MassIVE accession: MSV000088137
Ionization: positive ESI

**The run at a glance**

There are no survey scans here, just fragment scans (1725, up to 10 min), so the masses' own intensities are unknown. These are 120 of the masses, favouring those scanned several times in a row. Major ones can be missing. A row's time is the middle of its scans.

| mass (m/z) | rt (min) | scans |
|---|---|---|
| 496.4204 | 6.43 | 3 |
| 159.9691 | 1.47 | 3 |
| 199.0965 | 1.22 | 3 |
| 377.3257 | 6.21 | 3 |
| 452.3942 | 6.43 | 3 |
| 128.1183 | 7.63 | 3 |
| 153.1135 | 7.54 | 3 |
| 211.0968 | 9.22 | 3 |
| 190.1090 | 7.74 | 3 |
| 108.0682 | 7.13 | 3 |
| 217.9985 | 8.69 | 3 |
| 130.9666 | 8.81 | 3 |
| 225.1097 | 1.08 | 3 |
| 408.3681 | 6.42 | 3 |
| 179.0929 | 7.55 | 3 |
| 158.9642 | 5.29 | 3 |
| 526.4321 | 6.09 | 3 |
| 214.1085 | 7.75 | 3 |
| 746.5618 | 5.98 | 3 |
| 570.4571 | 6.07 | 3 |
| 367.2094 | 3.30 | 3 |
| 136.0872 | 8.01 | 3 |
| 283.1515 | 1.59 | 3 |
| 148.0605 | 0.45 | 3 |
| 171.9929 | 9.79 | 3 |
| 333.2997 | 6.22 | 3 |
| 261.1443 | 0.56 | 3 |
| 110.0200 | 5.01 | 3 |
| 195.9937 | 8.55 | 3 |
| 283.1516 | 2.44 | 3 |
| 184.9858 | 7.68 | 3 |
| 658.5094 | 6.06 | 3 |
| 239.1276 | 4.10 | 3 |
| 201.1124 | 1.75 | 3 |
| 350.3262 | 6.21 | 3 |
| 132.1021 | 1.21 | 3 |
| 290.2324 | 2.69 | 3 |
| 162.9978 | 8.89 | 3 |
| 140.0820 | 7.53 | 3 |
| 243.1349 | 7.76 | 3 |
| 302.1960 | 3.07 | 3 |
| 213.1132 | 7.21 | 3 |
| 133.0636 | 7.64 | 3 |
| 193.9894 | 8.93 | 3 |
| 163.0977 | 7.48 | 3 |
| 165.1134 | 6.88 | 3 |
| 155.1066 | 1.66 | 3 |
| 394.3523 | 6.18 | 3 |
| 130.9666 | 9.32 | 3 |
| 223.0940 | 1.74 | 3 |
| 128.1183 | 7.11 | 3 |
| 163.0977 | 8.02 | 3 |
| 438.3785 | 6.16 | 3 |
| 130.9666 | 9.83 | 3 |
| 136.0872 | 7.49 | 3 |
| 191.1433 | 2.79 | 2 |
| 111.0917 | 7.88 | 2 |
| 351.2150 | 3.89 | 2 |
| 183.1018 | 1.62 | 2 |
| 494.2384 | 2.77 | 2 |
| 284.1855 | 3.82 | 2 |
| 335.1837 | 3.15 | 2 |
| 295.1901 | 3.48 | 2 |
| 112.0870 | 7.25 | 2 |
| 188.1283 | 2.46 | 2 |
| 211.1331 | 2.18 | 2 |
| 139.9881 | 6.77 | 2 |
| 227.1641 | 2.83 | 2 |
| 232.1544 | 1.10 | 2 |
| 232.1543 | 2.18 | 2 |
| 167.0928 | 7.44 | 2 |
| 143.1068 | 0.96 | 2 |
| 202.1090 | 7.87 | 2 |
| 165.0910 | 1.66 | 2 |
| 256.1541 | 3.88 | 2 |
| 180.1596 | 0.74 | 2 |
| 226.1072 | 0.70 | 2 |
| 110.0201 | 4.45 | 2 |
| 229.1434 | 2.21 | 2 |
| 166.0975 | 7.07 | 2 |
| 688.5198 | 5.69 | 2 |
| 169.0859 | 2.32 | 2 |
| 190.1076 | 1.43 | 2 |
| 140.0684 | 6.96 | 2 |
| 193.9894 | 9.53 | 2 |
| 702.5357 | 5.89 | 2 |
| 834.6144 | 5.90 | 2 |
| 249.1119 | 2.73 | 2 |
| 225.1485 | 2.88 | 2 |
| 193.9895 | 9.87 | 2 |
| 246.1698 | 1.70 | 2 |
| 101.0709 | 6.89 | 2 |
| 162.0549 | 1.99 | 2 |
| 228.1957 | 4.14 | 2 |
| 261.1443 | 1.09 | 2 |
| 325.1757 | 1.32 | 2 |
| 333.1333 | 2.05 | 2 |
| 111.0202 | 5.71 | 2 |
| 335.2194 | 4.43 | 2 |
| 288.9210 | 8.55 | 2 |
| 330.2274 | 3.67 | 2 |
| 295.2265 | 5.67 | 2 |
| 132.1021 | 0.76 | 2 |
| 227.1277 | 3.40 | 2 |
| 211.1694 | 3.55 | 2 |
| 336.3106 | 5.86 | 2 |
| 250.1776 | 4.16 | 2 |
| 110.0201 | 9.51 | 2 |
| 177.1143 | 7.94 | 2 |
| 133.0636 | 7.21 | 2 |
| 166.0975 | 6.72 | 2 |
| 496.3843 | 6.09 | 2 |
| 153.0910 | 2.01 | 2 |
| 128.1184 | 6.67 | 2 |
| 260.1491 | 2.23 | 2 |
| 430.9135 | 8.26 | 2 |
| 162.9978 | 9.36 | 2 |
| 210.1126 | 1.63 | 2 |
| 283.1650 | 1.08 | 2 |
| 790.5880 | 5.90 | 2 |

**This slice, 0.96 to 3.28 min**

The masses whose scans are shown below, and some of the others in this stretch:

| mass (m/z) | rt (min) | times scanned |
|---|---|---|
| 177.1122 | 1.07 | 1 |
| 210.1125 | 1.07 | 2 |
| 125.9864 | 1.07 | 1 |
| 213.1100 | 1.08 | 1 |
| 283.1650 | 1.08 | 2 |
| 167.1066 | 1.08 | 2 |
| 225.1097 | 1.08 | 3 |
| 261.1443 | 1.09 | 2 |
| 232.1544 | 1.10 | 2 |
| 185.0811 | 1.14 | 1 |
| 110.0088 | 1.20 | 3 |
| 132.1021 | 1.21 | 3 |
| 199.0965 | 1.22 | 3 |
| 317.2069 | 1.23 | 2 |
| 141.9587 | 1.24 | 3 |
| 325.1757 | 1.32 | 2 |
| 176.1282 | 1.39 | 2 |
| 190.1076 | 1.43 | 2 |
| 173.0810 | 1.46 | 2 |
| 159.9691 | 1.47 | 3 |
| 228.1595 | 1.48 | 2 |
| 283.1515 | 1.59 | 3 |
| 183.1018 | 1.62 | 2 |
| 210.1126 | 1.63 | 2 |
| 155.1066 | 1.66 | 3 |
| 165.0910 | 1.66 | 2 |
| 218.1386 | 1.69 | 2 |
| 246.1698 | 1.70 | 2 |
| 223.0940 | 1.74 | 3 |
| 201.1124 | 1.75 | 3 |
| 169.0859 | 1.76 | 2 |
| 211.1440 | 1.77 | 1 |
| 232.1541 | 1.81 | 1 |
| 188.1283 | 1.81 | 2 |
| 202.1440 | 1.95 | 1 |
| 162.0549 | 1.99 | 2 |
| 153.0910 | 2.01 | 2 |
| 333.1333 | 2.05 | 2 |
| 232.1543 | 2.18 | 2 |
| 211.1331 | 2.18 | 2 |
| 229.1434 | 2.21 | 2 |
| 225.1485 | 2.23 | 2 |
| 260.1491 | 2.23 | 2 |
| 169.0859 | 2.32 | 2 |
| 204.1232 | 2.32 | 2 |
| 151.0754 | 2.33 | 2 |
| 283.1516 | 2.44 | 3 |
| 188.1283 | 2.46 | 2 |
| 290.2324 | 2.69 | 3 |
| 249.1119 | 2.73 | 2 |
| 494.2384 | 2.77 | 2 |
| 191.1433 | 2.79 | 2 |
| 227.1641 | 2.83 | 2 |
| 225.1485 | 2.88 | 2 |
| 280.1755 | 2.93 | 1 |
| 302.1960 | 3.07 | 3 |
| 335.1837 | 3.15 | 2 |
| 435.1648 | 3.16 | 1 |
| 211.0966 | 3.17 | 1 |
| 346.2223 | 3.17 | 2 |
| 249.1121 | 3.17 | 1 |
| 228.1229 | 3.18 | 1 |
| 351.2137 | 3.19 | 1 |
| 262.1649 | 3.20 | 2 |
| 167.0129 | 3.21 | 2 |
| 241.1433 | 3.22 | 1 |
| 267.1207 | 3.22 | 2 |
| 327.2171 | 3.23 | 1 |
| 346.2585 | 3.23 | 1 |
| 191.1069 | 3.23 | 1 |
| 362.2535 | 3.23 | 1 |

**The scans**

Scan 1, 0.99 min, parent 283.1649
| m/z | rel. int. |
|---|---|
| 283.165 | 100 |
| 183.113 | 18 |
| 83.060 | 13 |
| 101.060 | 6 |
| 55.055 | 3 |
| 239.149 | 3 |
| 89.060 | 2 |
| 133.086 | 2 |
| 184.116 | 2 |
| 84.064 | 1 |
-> Tentative composition C14H23N2O4+. Confidence 0.62.
Ranked candidates for C14H23N2O4 [M]+:
  Cc1n(CCCCC(=O)O)cc[n+]1CCCCC(=O)O (in silico) 0.16
  none of these 0.84

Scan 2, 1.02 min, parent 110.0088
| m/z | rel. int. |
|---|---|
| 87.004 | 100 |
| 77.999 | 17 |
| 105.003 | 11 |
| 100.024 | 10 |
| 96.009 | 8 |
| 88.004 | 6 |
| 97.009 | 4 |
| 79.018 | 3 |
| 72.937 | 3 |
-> Reads as magnesium adduct ion (MgC3H4NO2+). Confidence 0.94.

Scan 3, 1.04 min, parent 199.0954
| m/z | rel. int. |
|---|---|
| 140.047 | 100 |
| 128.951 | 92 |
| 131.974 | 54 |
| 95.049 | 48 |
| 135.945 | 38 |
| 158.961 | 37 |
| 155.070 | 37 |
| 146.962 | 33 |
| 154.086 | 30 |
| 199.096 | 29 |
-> C10H15O4+; most likely C10H14O4 as [M+H]+. No structure assigned. Much of the strong signal is not assigned to this ion.

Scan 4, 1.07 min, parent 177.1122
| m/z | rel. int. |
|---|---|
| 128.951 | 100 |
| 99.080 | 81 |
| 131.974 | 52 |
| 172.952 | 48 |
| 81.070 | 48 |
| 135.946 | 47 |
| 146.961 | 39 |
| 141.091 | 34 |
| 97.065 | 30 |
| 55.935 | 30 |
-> Losses from the precursor: 2 H2O to 141.091. C8H17O4+; most likely C8H16O4 as [M+H]+. No structure assigned. Much of the strong signal is not assigned to this ion.

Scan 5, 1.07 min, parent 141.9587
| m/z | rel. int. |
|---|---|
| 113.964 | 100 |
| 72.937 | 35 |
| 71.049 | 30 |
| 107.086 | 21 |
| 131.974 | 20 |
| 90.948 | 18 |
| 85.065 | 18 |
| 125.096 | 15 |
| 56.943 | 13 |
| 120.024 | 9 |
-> Reads as iron adduct ion (FeC3H4NO2+). Confidence 0.97.

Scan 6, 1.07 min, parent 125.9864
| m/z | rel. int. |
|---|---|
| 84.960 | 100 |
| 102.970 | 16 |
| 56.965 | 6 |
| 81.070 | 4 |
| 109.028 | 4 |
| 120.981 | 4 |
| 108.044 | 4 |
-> Reads as calcium adduct ion (CaC3H4NO2+). Confidence 0.65.

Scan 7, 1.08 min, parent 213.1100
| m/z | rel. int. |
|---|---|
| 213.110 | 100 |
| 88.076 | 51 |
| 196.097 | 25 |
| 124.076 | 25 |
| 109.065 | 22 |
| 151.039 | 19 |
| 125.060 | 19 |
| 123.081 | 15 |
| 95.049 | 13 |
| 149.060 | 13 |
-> Tentative composition C9H18NaO4+. The call may need more than this one scan.

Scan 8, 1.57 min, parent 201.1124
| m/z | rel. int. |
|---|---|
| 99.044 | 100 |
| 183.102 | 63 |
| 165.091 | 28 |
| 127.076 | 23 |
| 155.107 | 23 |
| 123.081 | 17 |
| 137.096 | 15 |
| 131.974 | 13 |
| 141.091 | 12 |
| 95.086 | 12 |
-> Ion formula C10H17O4+; adduct and structure open. Confidence 1.00.

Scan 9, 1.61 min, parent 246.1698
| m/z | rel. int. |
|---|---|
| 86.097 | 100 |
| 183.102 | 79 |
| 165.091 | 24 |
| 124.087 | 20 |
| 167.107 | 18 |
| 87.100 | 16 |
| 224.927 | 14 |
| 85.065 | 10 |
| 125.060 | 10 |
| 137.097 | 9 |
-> Ion formula C12H24NO4+; adduct and structure open. Confidence 0.99.

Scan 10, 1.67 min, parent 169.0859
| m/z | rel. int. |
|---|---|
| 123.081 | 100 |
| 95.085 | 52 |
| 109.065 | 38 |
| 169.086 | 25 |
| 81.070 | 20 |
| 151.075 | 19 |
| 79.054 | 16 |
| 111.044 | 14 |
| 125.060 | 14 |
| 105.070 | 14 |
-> Ion formula C9H13O3+; adduct and structure open. Confidence 1.00.

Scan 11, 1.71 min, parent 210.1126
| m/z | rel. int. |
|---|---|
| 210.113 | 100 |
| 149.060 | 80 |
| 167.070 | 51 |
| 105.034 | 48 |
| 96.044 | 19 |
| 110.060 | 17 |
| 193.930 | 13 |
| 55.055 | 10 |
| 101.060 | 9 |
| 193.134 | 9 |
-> Ion formula C11H16NO3+; adduct and structure open. Confidence 0.98.

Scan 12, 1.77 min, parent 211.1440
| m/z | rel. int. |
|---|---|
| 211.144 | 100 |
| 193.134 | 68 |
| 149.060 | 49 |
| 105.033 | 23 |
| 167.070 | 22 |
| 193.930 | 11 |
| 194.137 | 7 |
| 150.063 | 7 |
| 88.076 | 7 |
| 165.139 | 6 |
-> Ion formula C11H19N2O2+; adduct and structure open. Confidence 0.94.

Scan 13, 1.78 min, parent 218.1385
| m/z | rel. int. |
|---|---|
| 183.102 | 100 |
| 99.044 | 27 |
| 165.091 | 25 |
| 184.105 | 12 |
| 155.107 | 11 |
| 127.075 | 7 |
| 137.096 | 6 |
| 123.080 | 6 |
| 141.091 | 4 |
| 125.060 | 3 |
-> C10H20NO4+; most likely C10H16O4 as [M+NH4]+. No structure assigned. Confidence 0.99.
Ranked candidates for C10H16O4 [M+NH4]+:
  6,9-dioxo-decanoic acid, CC(=O)CCC(=O)CCCCC(=O)O 0.18
  none of these 0.82

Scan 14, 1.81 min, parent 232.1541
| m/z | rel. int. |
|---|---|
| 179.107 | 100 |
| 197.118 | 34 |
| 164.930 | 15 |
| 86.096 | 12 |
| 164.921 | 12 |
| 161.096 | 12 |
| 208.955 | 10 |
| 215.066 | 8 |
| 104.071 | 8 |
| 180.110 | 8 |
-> C11H22NO4+; most likely C11H18O4 as [M+NH4]+. No structure assigned. Confidence 0.96.

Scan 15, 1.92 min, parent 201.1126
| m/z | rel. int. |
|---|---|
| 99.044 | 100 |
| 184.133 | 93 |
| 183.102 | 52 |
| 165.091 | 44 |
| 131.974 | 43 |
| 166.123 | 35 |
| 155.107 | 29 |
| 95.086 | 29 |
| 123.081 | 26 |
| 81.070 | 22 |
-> Elutes with scan 13, and together they fit one molecule, C10H16O4, as [M+NH4]+ there and [M+H]+ here. That would make the ion C10H17O4+.

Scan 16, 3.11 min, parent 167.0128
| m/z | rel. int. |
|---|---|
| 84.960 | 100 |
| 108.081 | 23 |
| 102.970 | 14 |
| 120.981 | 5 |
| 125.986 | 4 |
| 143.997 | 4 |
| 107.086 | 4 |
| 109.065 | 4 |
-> Reads as inorganic or metal-containing ion. Confidence 0.80.

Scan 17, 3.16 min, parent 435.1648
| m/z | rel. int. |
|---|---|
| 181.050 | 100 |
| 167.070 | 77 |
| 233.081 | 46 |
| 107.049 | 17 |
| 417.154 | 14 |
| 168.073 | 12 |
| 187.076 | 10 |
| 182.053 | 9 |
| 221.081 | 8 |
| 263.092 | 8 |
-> C22H27O9+; most likely C22H26O9 as [M+H]+. No structure assigned. Confidence 0.97. Likely class: Furanoid lignans.
Ranked candidates for C22H26O9 [M+H]+:
  Ciwujiatone, COc1cc(C(=O)C2COC(c3cc(OC)c(O)c(OC)c3)C2CO)cc(OC)c1O 0.45
  COc1cc(C2OCC3C2COC3(O)c2cc(OC)c(O)c(OC)c2)cc(OC)c1O (in silico) 0.03
  none of these 0.52

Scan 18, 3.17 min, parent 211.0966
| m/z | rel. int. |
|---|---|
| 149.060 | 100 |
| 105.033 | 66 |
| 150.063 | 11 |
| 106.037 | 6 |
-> C11H15O4+; most likely C11H14O4 as [M+H]+. No structure assigned. Confidence 1.00. Likely class: Benzene and substituted derivatives.
Ranked candidates for C11H14O4 [M+H]+:
  2-(2-Hydroxyethoxy)ethyl benzoate, O=C(OCCOCCO)c1ccccc1 0.54
  none of these 0.46

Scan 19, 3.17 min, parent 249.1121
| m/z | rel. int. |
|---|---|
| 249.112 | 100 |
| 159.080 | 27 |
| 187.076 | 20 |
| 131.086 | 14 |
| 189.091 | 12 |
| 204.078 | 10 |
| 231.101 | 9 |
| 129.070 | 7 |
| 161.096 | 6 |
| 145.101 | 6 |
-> Ion formula C14H17O4+; adduct and structure open. Confidence 1.00.

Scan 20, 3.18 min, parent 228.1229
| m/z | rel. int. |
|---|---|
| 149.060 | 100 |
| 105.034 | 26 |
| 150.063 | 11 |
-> Comes out with scan 18, and the two masses fit one molecule, C11H14O4, as [M+H]+ there and [M+NH4]+ here. [M+NH4]+ of C11H14O4, probably 2-(2-Hydroxyethoxy)ethyl benzoate, O=C(OCCOCCO)c1ccccc1. Confidence 0.82. Likely class: Benzene and substituted derivatives.
Ranked candidates for C11H14O4 [M+NH4]+:
  2-(2-Hydroxyethoxy)ethyl benzoate, O=C(OCCOCCO)c1ccccc1 0.82
  none of these 0.18

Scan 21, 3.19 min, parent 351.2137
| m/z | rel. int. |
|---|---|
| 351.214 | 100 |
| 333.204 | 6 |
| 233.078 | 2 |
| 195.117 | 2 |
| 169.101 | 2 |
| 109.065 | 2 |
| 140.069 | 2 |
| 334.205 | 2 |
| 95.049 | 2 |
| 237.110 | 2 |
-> Losses from the precursor: H2O to 333.204. C18H32NaO5+; most likely C18H32O5 as [M+Na]+. No structure assigned. This scan alone may not settle the call. Confidence 0.75.

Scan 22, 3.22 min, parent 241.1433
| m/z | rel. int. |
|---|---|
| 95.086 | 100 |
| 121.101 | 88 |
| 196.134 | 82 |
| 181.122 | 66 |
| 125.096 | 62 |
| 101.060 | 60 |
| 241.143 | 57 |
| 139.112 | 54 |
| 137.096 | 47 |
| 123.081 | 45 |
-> Ion formula C13H21O4+; adduct and structure open. Confidence 0.99.

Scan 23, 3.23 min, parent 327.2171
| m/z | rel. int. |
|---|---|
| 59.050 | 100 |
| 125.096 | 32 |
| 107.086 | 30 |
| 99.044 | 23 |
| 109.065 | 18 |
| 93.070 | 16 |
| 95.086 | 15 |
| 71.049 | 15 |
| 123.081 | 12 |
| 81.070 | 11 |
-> Ion formula C18H31O5+; adduct and structure open. Confidence 0.96.

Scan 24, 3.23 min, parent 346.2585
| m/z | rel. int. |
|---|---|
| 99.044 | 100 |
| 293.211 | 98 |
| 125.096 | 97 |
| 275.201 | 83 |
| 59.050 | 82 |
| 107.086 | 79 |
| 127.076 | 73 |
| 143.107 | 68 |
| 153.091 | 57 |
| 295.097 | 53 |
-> Appears at about the same time as scan 21, and the two masses fit one molecule, C18H32O5, as [M+Na]+ there and [M+NH4]+ here. The ion is then C18H36NO5+.

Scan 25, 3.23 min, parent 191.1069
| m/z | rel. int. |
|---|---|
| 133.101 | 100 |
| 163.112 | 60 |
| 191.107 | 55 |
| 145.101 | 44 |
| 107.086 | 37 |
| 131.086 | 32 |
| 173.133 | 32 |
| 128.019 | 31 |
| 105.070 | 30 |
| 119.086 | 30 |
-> Ion formula C12H15O2+; adduct and structure open. Confidence 1.00.

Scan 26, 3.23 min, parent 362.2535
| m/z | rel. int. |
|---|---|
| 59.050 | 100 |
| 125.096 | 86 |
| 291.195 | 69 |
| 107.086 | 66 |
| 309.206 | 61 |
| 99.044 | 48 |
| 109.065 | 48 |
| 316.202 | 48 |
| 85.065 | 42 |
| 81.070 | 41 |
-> C18H36NO6+; most likely C18H32O6 as [M+NH4]+. No structure assigned. Confidence 0.98.
Ranked candidates for C18H32O6 [M+NH4]+:
  delta14-10-PhytoF, CCC(O)C=CC1OC(C(O)CCCCCCCC(=O)O)CC1O 0.06
  delta14-9-PhytoF, CCC(O)C=CC(O)C1CC(O)C(CCCCCCCC(=O)O)O1 0.05
  FA 18:2+4O, CCC(O)C1CC(O)C(C=CC(O)CCCCCCCC(=O)O)O1 0.04
  none of these 0.85

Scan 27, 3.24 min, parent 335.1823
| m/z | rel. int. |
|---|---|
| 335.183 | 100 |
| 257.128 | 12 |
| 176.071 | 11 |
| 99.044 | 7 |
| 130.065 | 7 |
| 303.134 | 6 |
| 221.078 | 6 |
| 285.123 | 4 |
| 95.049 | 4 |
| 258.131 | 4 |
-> Tentative composition C17H28NaO5+. This ion alone may not settle the call.

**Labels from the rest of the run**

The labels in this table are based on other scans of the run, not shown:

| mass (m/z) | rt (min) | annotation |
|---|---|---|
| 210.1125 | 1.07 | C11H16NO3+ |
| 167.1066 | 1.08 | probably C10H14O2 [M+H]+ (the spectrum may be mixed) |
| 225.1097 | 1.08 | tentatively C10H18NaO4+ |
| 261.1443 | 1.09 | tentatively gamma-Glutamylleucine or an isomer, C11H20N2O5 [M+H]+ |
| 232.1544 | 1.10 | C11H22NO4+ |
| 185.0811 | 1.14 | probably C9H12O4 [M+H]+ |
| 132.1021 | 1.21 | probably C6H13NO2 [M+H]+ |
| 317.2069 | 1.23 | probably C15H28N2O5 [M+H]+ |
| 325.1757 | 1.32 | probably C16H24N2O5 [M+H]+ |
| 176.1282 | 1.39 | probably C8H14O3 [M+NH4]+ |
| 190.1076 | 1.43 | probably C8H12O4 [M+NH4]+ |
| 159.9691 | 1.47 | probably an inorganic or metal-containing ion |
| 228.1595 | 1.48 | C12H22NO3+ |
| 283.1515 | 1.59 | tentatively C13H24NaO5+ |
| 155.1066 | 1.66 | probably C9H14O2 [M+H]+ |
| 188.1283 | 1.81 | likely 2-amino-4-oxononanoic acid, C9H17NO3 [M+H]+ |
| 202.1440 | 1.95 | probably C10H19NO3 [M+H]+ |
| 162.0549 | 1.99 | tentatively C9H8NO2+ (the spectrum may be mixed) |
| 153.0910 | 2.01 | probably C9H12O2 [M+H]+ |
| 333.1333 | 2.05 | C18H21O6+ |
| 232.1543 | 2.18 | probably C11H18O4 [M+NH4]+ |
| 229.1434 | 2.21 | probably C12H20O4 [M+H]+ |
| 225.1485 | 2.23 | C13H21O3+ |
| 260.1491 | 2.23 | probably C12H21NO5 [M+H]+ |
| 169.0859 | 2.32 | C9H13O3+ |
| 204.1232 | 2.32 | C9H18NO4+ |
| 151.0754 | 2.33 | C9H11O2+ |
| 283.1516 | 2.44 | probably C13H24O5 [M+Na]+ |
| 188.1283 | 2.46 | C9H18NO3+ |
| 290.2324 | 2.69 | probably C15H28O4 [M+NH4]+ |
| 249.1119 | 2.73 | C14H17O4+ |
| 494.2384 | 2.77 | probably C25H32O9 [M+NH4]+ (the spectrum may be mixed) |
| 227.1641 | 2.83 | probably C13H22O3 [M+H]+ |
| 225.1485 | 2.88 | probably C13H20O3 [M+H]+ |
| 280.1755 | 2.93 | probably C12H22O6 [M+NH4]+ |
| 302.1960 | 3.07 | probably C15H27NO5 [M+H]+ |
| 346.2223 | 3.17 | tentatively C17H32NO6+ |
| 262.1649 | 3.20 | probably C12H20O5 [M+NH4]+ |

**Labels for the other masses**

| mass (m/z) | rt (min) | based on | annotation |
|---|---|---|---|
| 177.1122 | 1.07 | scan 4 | probably C8H16O4 [M+H]+ (the spectrum may be mixed) |
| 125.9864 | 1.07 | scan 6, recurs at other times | probably a calcium adduct ion (perhaps background, or a peak's tail) |
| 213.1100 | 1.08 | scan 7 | tentatively C9H18NaO4+ |
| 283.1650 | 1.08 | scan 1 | tentatively C14H23N2O4+ |
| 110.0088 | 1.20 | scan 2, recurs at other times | probably a magnesium adduct ion (perhaps background, or a peak's tail) |
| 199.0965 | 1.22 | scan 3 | probably C10H14O4 [M+H]+ (the spectrum may be mixed) |
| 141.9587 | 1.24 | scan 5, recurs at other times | probably an iron adduct ion (perhaps background, or a peak's tail) |
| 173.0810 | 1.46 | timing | probably [M+H]+ of the molecule that gives 190.1076 (C8H12O4) |
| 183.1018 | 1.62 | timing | probably [M+H-H2O]+ of the molecule that gives 218.1386 (C10H16O4) |
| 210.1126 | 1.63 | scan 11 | C11H16NO3+ |
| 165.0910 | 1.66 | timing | probably [M+H-2H2O]+ of the molecule that gives 218.1386 (C10H16O4) |
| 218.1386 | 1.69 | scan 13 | probably C10H16O4 [M+NH4]+ |
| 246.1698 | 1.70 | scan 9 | C12H24NO4+ |
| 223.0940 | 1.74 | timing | probably [M+Na]+ of the molecule that gives 218.1386 (C10H16O4) |
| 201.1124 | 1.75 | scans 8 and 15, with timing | probably [M+H]+ of the molecule that gives 218.1386 (C10H16O4) |
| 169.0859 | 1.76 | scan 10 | C9H13O3+ |
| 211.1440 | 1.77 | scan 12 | C11H19N2O2+ |
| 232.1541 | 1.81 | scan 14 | probably C11H18O4 [M+NH4]+ |
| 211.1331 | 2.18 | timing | probably [M+H-H2O]+ of the molecule that gives 229.1434 (C12H20O4) |
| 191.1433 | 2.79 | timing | probably [M+H-2H2O]+ of the molecule that gives 227.1641 (C13H22O3) |
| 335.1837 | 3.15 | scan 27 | tentatively C17H28NaO5+ |
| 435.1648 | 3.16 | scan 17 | probably C22H26O9 [M+H]+ |
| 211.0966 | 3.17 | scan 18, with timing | probably [M+H]+ of the molecule that gives 228.1229 (likely 2-(2-Hydroxyethoxy)ethyl benzoate), usually a lab contaminant |
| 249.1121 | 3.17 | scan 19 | C14H17O4+ |
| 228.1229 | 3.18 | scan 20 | likely 2-(2-Hydroxyethoxy)ethyl benzoate, C11H14O4 [M+NH4]+, usually a lab contaminant |
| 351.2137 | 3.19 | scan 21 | probably C18H32O5 [M+Na]+ |
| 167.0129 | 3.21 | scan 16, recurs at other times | probably an inorganic or metal-containing ion (perhaps background, or a peak's tail) |
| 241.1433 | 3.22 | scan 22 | C13H21O4+ |
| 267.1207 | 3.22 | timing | probably [M+Na]+ of the molecule that gives 262.1649 (C12H20O5) |
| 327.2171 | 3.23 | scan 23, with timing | probably [M+H-H2O]+ of the molecule that gives 362.2535 (C18H32O6) |
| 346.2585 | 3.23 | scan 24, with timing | probably [M+NH4]+ of the molecule that gives 351.2137 (C18H32O5) |
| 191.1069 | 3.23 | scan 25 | C12H15O2+ |
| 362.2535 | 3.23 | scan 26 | probably C18H32O6 [M+NH4]+ |

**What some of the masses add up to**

- At 1.43 min, 2 masses probably come from one molecule, C8H12O4: 190.1076 [M+NH4]+ and 173.0810 [M+H]+.
- At 1.69 min, 5 masses probably come from one molecule, C10H16O4: 218.1386 [M+NH4]+, 201.1124 [M+H]+, 223.0940 [M+Na]+, 183.1018 [M+H-H2O]+ and 165.0910 [M+H-2H2O]+.
- At 2.21 min, 2 masses probably come from one molecule, C12H20O4: 229.1434 [M+H]+ and 211.1331 [M+H-H2O]+.
- At 2.83 min, 2 masses probably come from one molecule, C13H22O3: 227.1641 [M+H]+ and 191.1433 [M+H-2H2O]+.
- At 3.18 min, 2 masses probably come from one molecule, likely 2-(2-Hydroxyethoxy)ethyl benzoate (C11H14O4), usually a lab contaminant: 228.1229 [M+NH4]+ and 211.0966 [M+H]+.
- At 3.19 min, 2 masses probably come from one molecule, C18H32O5: 351.2137 [M+Na]+ and 346.2585 [M+NH4]+.
- At 3.20 min, 2 masses probably come from one molecule, C12H20O5: 262.1649 [M+NH4]+ and 267.1207 [M+Na]+.
- At 3.23 min, 2 masses probably come from one molecule, C18H32O6: 362.2535 [M+NH4]+ and 327.2171 [M+H-H2O]+.